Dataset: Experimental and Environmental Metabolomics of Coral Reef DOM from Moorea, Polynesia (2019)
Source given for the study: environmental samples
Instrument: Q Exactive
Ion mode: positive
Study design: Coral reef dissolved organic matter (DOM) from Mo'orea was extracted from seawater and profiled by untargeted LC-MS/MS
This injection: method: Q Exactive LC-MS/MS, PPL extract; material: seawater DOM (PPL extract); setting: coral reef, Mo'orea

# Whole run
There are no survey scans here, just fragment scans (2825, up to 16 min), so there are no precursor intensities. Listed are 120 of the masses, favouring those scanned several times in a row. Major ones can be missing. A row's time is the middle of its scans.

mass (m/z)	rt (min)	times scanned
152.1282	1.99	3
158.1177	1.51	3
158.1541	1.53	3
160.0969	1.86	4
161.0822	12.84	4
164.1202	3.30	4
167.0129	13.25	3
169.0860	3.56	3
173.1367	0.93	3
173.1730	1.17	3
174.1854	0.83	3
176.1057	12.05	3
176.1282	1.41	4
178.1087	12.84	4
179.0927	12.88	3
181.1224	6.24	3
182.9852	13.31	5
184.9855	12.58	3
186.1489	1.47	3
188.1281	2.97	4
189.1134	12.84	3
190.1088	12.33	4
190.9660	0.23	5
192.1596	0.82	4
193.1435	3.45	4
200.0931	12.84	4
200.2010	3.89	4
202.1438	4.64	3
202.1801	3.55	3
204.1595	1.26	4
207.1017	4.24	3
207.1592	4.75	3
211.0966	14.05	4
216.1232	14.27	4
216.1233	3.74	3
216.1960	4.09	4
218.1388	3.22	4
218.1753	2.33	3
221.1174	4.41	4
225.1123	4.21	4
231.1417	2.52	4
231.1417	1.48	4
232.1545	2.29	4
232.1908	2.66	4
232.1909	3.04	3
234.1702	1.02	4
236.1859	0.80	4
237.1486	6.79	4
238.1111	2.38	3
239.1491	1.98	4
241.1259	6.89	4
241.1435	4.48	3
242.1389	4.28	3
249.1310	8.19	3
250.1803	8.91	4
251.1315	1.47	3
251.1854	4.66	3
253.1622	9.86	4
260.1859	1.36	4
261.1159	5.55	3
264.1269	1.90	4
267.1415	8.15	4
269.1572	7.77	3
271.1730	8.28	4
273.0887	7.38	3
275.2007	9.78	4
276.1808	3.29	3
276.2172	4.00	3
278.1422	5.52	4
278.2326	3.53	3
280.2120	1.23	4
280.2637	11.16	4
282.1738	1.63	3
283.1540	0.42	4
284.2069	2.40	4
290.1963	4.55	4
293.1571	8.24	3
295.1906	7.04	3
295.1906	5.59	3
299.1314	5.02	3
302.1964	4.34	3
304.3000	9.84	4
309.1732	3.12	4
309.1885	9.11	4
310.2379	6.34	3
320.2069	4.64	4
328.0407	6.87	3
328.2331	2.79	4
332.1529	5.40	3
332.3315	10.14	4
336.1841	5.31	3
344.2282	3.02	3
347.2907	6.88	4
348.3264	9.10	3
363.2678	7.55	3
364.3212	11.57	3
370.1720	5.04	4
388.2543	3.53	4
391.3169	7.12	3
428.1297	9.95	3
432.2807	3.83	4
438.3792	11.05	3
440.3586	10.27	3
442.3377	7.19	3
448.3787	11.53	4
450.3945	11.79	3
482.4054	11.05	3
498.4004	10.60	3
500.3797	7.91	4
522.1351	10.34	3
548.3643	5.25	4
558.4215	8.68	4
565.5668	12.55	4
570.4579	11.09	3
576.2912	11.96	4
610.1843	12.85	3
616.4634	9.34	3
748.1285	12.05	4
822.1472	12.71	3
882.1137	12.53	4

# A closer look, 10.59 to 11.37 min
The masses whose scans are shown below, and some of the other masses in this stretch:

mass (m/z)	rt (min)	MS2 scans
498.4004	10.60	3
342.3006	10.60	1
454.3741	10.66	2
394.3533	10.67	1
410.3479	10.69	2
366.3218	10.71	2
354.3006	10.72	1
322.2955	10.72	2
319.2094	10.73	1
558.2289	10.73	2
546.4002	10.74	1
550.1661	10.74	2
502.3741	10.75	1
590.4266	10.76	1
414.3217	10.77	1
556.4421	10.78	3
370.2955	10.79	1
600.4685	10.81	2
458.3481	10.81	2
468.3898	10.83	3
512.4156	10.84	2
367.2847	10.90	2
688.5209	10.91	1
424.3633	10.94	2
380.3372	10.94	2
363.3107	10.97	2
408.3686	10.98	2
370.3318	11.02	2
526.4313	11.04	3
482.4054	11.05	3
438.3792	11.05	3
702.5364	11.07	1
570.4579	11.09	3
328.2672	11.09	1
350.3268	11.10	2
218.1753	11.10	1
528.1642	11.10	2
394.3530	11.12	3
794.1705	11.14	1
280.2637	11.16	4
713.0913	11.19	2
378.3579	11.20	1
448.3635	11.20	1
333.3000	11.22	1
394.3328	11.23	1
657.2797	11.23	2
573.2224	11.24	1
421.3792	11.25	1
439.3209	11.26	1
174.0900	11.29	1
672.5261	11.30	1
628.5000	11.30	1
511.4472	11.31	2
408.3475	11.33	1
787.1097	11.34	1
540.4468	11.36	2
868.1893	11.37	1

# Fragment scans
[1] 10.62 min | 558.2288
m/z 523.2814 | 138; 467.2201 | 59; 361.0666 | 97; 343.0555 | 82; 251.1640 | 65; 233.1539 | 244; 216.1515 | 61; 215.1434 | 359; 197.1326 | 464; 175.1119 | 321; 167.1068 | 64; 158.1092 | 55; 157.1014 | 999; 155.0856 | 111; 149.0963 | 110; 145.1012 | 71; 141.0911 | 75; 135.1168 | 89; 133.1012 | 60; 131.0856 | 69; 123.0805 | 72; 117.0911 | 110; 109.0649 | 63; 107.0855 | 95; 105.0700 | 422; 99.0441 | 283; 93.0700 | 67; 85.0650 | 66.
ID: By mass alone: 167.1068 C10H15O2+, 157.1014 C12H13+, 155.0856 C12H11+, 149.0963 C10H13O+, 145.1012 C11H13+, 141.0911 C8H13O2+, 135.1168 C10H15+, 133.1012 C10H13+, 131.0856 C10H11+, 117.0911 C6H13O2+, 109.0649 C7H9O+, 107.0855 C8H11+, 105.0700 C8H9+, 99.0441 C5H7O2+, 93.0700 C7H9+, 85.0650 C5H9O+. Tentative formulas, best first: C36H32NO5+, score 0.24. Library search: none.

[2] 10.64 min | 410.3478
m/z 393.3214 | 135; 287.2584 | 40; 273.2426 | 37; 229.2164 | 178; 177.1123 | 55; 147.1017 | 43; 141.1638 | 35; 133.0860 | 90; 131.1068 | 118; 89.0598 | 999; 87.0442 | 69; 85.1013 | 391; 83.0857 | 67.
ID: [M+NH4]+ of C21H44O6; a weak lead is 2-[2-[2-[2-(2-undecoxyethoxy)ethoxy]ethoxy]ethoxy]ethanol, CCCCCCCCCCCOCCOCCOCCOCCOCCO or something close to it. Class: Organooxygen compounds.
Peaks:
  83.0857 C6H11+
  85.1013 C6H13+
  87.0442 C4H7O2+
  131.1068 C7H15O2+
  147.1017 C7H15O3+
  393.3214 C21H45O6+

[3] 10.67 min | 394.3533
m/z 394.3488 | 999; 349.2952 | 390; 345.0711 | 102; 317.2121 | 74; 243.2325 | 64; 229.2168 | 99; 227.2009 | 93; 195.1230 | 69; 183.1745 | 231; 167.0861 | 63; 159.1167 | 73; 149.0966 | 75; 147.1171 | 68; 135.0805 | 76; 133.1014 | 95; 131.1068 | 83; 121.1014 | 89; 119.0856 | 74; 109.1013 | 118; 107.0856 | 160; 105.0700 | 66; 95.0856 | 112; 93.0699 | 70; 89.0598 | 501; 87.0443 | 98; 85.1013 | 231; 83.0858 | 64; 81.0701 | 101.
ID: Precursor loses C2H7N to 349.2952. By mass alone: 167.0861 C13H11+, 159.1167 C12H15+, 149.0966 C10H13O+, 147.1171 C11H15+, 135.0805 C9H11O+, 133.1014 C10H13+, 131.1068 C7H15O2+, 119.0856 C9H11+, 109.1013 C8H13+, 107.0856 C8H11+, 105.0700 C8H9+, 95.0856 C7H11+, 93.0699 C7H9+, 89.0598 C4H9O2+, 87.0443 C4H7O2+, 85.1013 C6H13+, 83.0858 C6H11+, 81.0701 C6H9+. Possible markers: 89.0598 (polyethylene glycol unit). No confident formula. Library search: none.

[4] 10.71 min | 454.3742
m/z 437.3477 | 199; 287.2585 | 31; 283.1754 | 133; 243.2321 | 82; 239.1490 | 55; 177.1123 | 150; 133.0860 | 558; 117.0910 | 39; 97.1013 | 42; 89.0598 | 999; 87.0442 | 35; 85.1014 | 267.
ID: [M+NH4]+ of C23H48O7; a weak lead is CCCCCCCCCCCOCCOCCOCCOCCOCCOCCO or something close to it. Class: Organooxygen compounds.
Peaks:
  85.1014 C6H13+
  89.0598 C4H9O2+
  97.1013 C7H13+
  133.0860 C6H13O3+
  177.1123 C8H17O4+
  239.1490 C10H23O6+
  243.2321 C15H31O2+
  283.1754 C12H27O7+
  437.3477 C23H49O7+

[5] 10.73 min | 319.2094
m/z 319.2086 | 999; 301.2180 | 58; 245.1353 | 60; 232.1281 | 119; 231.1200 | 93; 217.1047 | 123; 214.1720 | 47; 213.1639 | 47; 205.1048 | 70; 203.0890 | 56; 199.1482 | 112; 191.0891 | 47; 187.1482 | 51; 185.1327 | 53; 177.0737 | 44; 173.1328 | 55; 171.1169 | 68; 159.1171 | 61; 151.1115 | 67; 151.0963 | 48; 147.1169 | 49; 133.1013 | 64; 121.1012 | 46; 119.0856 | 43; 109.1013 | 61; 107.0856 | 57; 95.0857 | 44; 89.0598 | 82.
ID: Tentative formulas, best first: C20H31OS+, score 0.71. Assuming C20H31OS+: fragment formulas: 245.1353 C16H21S+, 231.1200 C15H19S+, 217.1047 C14H17S+, 213.1639 C16H21+, 205.1048 C13H17S+, 203.0890 C13H15S+, 199.1482 C15H19+, 191.0891 C12H15S+, 187.1482 C14H19+, 185.1327 C14H17+, 177.0737 C11H13S+, 173.1328 C13H17+, 171.1169 C13H15+, 159.1171 C12H15+, 151.1115 C10H15O+, 147.1169 C11H15+, 133.1013 C10H13+, 119.0856 C9H11+, 109.1013 C8H13+, 107.0856 C8H11+, 95.0857 C7H11+. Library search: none.

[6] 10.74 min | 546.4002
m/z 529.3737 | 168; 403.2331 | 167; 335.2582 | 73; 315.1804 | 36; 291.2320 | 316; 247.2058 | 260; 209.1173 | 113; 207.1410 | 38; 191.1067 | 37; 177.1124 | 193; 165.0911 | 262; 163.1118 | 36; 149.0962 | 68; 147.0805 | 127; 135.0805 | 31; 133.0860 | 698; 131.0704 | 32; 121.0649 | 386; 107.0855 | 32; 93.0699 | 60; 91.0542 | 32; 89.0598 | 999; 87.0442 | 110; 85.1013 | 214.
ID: [M+NH4]+ of C29H52O8; a weak lead is CCCCCCCCCc1ccc(OCCOCCOCCOCCOCCOCCOCCO)cc1 or something close to it. Class: Benzene and substituted derivatives.
Peaks:
  85.1013 C6H13+
  87.0442 C4H7O2+
  93.0699 C7H9+
  121.0649 C8H9O+
  147.0805 C10H11O+
  149.0962 C10H13O+
  165.0911 C10H13O2+
  209.1173 C12H17O3+
  247.2058 C17H27O+
  291.2320 C19H31O2+
  403.2331 C20H35O8+
  529.3737 C29H53O8+
Structure candidates for C29H52O8 [M+NH4]+, most likely first:
  22% CCCCCCCCCc1ccc(OCCOCCOCCOCCOCCOCCOCCO)cc1
  18% CCCCCCC(C)(C)c1ccc(OCCOCCOCCOCCOCCOCCOCCO)cc1
  60% something else

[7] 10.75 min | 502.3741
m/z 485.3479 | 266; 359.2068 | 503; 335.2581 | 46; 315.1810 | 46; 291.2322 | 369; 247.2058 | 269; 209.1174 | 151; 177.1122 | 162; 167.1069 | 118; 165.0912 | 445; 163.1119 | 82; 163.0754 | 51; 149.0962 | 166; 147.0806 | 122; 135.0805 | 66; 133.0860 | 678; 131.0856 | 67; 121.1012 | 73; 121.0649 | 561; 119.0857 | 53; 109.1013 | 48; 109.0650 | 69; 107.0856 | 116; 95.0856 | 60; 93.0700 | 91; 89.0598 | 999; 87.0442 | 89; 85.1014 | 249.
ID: C27H52NO7+; most likely C27H48O7 as [M+NH4]+. No structure assigned. Class: Benzene and substituted derivatives.
Peaks:
  85.1014 C6H13+
  87.0442 C4H7O2+
  93.0700 C7H9+
  95.0856 C7H11+
  107.0856 C8H11+
  109.0650 C7H9O+
  109.1013 C8H13+
  119.0857 C9H11+
  121.0649 C8H9O+
  131.0856 C10H11+
  135.0805 C9H11O+
  147.0806 C10H11O+
  149.0962 C10H13O+
  163.0754 C10H11O2+
  163.1119 C11H15O+
  165.0912 C10H13O2+
  167.1069 C10H15O2+
  209.1174 C12H17O3+
  247.2058 C17H27O+
  315.1810 C16H27O6+
  359.2068 C18H31O7+
  485.3479 C27H49O7+
Structure candidates for C27H48O7 [M+NH4]+, most likely first:
  21% CCCCCCC(C)(C)c1ccc(OCCOCCOCCOCCOCCOCCO)cc1
  14% CCCCCCCCCc1ccc(OCCOCCOCCOCCOCCOCCO)cc1
  65% something else

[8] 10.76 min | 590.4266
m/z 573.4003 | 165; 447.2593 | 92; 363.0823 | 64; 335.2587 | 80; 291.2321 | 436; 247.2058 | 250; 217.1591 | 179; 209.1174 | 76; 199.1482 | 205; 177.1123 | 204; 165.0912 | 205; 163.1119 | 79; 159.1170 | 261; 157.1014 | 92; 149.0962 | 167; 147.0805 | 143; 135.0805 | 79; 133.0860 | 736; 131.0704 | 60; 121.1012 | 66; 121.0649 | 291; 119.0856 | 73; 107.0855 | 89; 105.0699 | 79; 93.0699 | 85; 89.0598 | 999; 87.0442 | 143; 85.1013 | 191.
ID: [M+NH4]+ of C31H56O9; a weak lead is CCCCCCCCCc1ccc(OCCOCCOCCOCCOCCOCCOCCOCCO)cc1 or something close to it. Class: Phenol ethers.
Peaks:
  85.1013 C6H13+
  87.0442 C4H7O2+
  93.0699 C7H9+
  105.0699 C8H9+
  107.0855 C8H11+
  119.0856 C9H11+
  121.0649 C8H9O+
  131.0704 C6H11O3+
  135.0805 C9H11O+
  147.0805 C10H11O+
  149.0962 C10H13O+
  157.1014 C12H13+
  159.1170 C12H15+
  163.1119 C11H15O+
  165.0912 C10H13O2+
  199.1482 C15H19+
  209.1174 C12H17O3+
  217.1591 C15H21O+
  247.2058 C17H27O+
  291.2321 C19H31O2+
  447.2593 C22H39O9+
  573.4003 C31H57O9+
Structure candidates for C31H56O9 [M+NH4]+, most likely first:
  30% CCCCCCCCCc1ccc(OCCOCCOCCOCCOCCOCCOCCOCCO)cc1
  20% CCCCCCC(C)(C)c1ccc(OCCOCCOCCOCCOCCOCCOCCOCCO)cc1
  50% something else

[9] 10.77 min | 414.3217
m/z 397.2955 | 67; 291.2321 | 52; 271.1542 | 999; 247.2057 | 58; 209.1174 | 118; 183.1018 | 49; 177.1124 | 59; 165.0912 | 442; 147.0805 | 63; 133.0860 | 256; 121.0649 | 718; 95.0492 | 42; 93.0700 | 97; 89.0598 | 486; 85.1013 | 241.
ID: C23H44NO5+; most likely C23H40O5 as [M+NH4]+. No structure assigned.
Peaks:
  85.1013 C6H13+
  93.0700 C7H9+
  95.0492 C6H7O+
  121.0649 C8H9O+
  147.0805 C10H11O+
  165.0912 C10H13O2+
  183.1018 C10H15O3+
  209.1174 C12H17O3+
  271.1542 C14H23O5+
  397.2955 C23H41O5+

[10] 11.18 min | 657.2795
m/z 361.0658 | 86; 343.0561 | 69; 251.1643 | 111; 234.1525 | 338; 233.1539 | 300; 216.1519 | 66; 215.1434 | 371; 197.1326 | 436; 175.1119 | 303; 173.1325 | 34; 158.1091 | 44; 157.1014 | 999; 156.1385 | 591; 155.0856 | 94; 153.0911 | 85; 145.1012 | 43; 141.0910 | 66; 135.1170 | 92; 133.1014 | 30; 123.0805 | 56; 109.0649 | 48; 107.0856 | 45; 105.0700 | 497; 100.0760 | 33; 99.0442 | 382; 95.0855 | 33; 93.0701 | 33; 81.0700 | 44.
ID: By mass alone: 157.1014 C12H13+, 156.1385 C9H18NO+, 155.0856 C12H11+, 153.0911 C9H13O2+, 141.0910 C8H13O2+, 135.1170 C10H15+, 105.0700 C8H9+, 99.0442 C5H7O2+. No confident formula. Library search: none.

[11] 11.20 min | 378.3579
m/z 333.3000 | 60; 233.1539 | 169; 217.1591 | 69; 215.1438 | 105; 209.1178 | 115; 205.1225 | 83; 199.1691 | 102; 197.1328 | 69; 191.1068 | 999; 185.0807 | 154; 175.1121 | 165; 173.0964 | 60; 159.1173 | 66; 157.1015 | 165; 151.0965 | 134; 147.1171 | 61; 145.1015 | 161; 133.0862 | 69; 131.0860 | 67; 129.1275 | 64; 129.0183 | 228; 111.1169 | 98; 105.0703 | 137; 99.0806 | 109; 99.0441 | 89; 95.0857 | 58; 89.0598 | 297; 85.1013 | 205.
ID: Ion formula probably C21H48NO4+.

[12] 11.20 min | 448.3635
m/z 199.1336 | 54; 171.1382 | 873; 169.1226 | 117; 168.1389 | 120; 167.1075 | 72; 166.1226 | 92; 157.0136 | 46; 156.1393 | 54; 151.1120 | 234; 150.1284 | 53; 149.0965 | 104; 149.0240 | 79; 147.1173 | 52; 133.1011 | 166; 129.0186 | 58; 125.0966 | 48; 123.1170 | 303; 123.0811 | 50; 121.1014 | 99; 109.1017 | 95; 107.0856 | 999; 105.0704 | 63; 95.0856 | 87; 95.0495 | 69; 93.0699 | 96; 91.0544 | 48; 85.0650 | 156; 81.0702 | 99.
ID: C24H50NO6+; most likely C24H46O6 as [M+NH4]+. No structure assigned. This scan alone may not settle the call.
Peaks:
  81.0702 C6H9+
  85.0650 C5H9O+
  91.0544 C7H7+
  93.0699 C7H9+
  95.0495 C6H7O+
  95.0856 C7H11+
  105.0704 C8H9+
  107.0856 C8H11+
  109.1017 C8H13+
  123.1170 C9H15+
  125.0966 C8H13O+
  129.0186 C5H5O4+
  133.1011 C10H13+
  147.1173 C11H15+
  149.0965 C10H13O+
  150.1284 C10H16N+
  151.1120 C10H15O+
  156.1393 C9H18NO+
  166.1226 C10H16NO+
  167.1075 C10H15O2+
  168.1389 C10H18NO+
  169.1226 C10H17O2+
  171.1382 C10H19O2+
  199.1336 C11H19O3+

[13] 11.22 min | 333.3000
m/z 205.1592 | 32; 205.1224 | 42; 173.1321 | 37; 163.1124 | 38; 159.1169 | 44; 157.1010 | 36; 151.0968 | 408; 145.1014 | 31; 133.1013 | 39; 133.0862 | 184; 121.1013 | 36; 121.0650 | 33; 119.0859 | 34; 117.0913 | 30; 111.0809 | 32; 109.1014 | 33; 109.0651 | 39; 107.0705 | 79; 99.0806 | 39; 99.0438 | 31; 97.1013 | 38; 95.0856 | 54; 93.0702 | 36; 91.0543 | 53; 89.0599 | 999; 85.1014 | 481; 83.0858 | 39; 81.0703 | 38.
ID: [M+H]+ of C19H40O4; a weak lead is 2-[2-(2-tridecoxyethoxy)ethoxy]ethanol, CCCCCCCCCCCCCOCCOCCOCCO or something close to it. Class: Organooxygen compounds.
Peaks:
  85.1014 C6H13+
  91.0543 C7H7+
  95.0856 C7H11+
  107.0705 C4H11O3+
  151.0968 C6H15O4+

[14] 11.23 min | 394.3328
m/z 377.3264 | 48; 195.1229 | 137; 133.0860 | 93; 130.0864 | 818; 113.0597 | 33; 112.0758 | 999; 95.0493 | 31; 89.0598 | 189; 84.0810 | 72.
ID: C24H44NO3+; most likely C24H43NO3 as [M+H]+. No structure assigned.
Peaks:
  84.0810 C5H10N+
  112.0758 C6H10NO+
  130.0864 C6H12NO2+

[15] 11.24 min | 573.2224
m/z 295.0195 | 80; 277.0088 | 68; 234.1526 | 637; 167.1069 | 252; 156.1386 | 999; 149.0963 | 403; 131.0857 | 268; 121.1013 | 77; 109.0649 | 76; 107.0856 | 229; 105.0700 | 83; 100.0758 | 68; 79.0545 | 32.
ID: By mass alone: 167.1069 C10H15O2+, 156.1386 C9H18NO+, 149.0963 C10H13O+, 131.0857 C10H11+, 109.0649 C7H9O+, 107.0856 C8H11+, 105.0700 C8H9+, 100.0758 C5H10NO+. Tentative formulas, best first: C24H37N4O10S+, score 0.34. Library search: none.

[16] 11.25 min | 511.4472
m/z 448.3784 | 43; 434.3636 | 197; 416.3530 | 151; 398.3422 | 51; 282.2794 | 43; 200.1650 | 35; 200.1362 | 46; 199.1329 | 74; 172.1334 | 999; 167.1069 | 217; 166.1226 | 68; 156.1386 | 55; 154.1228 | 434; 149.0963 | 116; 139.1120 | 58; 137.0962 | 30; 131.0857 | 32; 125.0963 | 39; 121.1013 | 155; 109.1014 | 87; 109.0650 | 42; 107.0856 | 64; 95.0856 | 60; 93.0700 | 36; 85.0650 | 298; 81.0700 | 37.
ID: Ion formula probably C30H59N2O4+. This scan alone may not settle the call.
Peaks:
  85.0650 C5H9O+
  95.0856 C7H11+
  107.0856 C8H11+
  109.0650 C7H9O+
  109.1014 C8H13+
  139.1120 C9H15O+
  149.0963 C10H13O+
  154.1228 C9H16NO+
  156.1386 C9H18NO+
  166.1226 C10H16NO+
  167.1069 C10H15O2+
  172.1334 C9H18NO2+
  199.1329 C11H19O3+
  282.2794 C18H36NO+
  398.3422 C27H44NO+
  416.3530 C27H46NO2+
  434.3636 C27H48NO3+
  448.3784 C28H50NO3+

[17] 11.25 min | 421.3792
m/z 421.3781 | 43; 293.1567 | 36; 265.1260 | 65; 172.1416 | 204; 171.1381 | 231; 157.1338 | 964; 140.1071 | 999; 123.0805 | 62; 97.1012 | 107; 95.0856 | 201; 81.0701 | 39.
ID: Ion formula probably C26H49N2O2+.
Peaks:
  95.0856 C7H11+
  97.1012 C7H13+
  140.1071 C8H14NO+
  157.1338 C8H17N2O+
  171.1381 C10H19O2+
  421.3781 C26H49N2O2+ precursor

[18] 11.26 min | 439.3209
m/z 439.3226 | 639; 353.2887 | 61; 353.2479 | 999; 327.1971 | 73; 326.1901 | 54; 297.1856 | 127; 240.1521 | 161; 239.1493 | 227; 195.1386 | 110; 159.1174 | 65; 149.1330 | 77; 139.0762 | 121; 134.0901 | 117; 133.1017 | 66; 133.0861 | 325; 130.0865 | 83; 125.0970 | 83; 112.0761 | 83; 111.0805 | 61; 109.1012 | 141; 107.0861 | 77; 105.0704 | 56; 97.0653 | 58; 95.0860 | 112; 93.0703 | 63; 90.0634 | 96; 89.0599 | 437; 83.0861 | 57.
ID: Ion formula probably C29H43O3+.
Peaks:
  83.0861 C6H11+
  93.0703 C7H9+
  95.0860 C7H11+
  97.0653 C6H9O+
  105.0704 C8H9+
  107.0861 C8H11+
  109.1012 C8H13+
  111.0805 C7H11O+
  125.0970 C8H13O+
  133.1017 C10H13+
  139.0762 C8H11O2+
  149.1330 C11H17+
  159.1174 C12H15+
  195.1386 C12H19O2+
  297.1856 C20H25O2+
  353.2479 C24H33O2+
  439.3226 C29H43O3+ precursor

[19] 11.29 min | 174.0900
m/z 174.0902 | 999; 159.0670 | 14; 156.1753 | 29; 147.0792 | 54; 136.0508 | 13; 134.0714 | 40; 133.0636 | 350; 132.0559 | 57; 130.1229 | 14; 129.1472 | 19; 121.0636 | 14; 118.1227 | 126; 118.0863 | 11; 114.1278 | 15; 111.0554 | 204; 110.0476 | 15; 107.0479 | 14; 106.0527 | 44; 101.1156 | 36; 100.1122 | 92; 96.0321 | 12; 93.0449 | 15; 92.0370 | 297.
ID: Precursor loses HCN to 147.0792. By mass alone: 134.0714 C7H8N3+, 132.0559 C7H6N3+, 100.1122 C6H14N+. No confident formula. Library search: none.

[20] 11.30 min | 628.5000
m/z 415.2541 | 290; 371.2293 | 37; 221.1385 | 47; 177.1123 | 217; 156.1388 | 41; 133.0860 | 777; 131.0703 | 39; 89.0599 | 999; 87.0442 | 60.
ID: [M+NH4]+ of C32H66O10; a weak lead is CCCCCCCCCCCCCCOCCOCCOCCOCCOCCOCCOCCOCCOCCO or something close to it. Class: Organooxygen compounds.
Peaks:
  87.0442 C4H7O2+
  89.0599 C4H9O2+
  133.0860 C6H13O3+
  156.1388 C9H18NO+
  177.1123 C8H17O4+
  221.1385 C10H21O5+
  415.2541 C18H39O10+

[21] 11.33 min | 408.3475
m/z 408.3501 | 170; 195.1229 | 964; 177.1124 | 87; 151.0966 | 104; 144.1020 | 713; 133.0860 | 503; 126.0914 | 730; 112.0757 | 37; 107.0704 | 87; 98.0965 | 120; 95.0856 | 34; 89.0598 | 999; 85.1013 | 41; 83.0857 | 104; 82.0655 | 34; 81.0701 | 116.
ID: C25H46NO3+; most likely C25H45NO3 as [M+H]+. No structure assigned. This scan alone may not settle the call.
Peaks:
  81.0701 C6H9+
  83.0857 C6H11+
  85.1013 C6H13+
  98.0965 C6H12N+
  107.0704 C4H11O3+
  126.0914 C7H12NO+
  144.1020 C7H14NO2+
  408.3501 C25H46NO3+ precursor

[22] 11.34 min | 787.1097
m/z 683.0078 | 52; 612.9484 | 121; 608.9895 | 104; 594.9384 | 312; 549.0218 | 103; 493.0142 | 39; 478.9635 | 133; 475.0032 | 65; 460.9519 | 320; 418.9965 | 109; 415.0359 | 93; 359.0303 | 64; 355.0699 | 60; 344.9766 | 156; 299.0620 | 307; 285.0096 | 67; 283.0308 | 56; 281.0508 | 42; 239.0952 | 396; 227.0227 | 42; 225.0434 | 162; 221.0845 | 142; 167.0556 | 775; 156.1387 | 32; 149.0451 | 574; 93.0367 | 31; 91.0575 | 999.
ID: Reads as siloxane background ion.

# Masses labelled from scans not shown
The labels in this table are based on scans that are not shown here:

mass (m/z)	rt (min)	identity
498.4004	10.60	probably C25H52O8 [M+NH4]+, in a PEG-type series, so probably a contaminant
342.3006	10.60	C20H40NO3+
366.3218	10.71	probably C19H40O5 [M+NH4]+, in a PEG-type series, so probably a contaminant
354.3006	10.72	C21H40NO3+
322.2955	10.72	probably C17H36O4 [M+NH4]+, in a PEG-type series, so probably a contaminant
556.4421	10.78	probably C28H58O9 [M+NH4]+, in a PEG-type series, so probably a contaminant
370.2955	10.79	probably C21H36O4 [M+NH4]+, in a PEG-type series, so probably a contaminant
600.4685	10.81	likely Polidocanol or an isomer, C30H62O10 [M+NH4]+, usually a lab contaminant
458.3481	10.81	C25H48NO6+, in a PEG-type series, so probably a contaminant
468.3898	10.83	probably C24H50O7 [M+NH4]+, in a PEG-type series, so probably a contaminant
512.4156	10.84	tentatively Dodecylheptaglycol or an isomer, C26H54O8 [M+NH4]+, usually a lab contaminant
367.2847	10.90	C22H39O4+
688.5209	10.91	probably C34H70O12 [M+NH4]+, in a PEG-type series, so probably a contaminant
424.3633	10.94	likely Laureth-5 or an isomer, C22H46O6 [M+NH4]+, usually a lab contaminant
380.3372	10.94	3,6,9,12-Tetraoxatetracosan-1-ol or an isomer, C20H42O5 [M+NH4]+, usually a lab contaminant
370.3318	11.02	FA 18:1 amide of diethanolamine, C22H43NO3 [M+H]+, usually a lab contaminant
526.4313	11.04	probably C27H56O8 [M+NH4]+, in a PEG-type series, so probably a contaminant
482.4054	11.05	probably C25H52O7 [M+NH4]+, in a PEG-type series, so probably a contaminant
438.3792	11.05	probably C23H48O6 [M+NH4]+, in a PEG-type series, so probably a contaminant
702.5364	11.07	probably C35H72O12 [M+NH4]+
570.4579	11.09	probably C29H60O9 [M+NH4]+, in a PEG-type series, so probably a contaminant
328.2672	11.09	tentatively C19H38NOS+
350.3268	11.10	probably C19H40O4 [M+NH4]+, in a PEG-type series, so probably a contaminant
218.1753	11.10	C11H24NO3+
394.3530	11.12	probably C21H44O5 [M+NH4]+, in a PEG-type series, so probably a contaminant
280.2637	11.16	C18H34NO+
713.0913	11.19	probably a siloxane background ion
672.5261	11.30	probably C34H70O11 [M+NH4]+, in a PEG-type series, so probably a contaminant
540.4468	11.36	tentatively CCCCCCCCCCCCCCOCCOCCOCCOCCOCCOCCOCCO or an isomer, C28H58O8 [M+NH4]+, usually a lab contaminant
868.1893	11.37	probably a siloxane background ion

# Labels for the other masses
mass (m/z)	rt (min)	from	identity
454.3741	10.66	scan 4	tentatively CCCCCCCCCCCOCCOCCOCCOCCOCCOCCO or an isomer, C23H48O7 [M+NH4]+, usually a lab contaminant
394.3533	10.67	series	probably a PEG-type polymer or detergent, in a series 44.026 Da apart in neutral mass
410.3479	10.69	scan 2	tentatively 2-[2-[2-[2-(2-undecoxyethoxy)ethoxy]ethoxy]ethoxy]ethanol or an isomer, C21H44O6 [M+NH4]+, usually a lab contaminant
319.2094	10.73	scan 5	unlabelled
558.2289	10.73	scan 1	unlabelled
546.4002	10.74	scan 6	tentatively CCCCCCCCCc1ccc(OCCOCCOCCOCCOCCOCCOCCO)cc1 or an isomer, C29H52O8 [M+NH4]+, usually a lab contaminant
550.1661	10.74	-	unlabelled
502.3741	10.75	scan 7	probably C27H48O7 [M+NH4]+, in a PEG-type series, so probably a contaminant
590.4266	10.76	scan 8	tentatively CCCCCCCCCc1ccc(OCCOCCOCCOCCOCCOCCOCCOCCO)cc1 or an isomer, C31H56O9 [M+NH4]+, usually a lab contaminant
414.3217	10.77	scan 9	probably C23H40O5 [M+NH4]+, in a PEG-type series, so probably a contaminant
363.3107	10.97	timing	probably [M+H]+ of the molecule that gives 380.3372 (3,6,9,12-Tetraoxatetracosan-1-ol or an isomer), usually a lab contaminant
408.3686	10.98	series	probably a PEG-type polymer or detergent, in a series 44.026 Da apart in neutral mass
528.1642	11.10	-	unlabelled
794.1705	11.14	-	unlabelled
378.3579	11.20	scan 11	tentatively C21H48NO4+
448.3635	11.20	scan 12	probably C24H46O6 [M+NH4]+
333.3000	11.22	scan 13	tentatively 2-[2-(2-tridecoxyethoxy)ethoxy]ethanol or an isomer, C19H40O4 [M+H]+, usually a lab contaminant
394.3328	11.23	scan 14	probably C24H43NO3 [M+H]+
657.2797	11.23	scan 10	unlabelled
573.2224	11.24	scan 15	unlabelled
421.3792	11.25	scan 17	tentatively C26H49N2O2+
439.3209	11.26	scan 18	tentatively C29H43O3+
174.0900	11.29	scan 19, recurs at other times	unlabelled (perhaps background, or a peak's tail)
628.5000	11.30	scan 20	tentatively CCCCCCCCCCCCCCOCCOCCOCCOCCOCCOCCOCCOCCOCCO or an isomer, C32H66O10 [M+NH4]+, usually a lab contaminant
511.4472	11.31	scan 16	tentatively C30H59N2O4+
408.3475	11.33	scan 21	probably C25H45NO3 [M+H]+
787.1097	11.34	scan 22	probably a siloxane background ion

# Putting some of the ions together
- At 10.94 min, 2 masses probably come from one molecule, 3,6,9,12-Tetraoxatetracosan-1-ol or an isomer (C20H42O5), usually a lab contaminant: 380.3372 [M+NH4]+ and 363.3107 [M+H]+.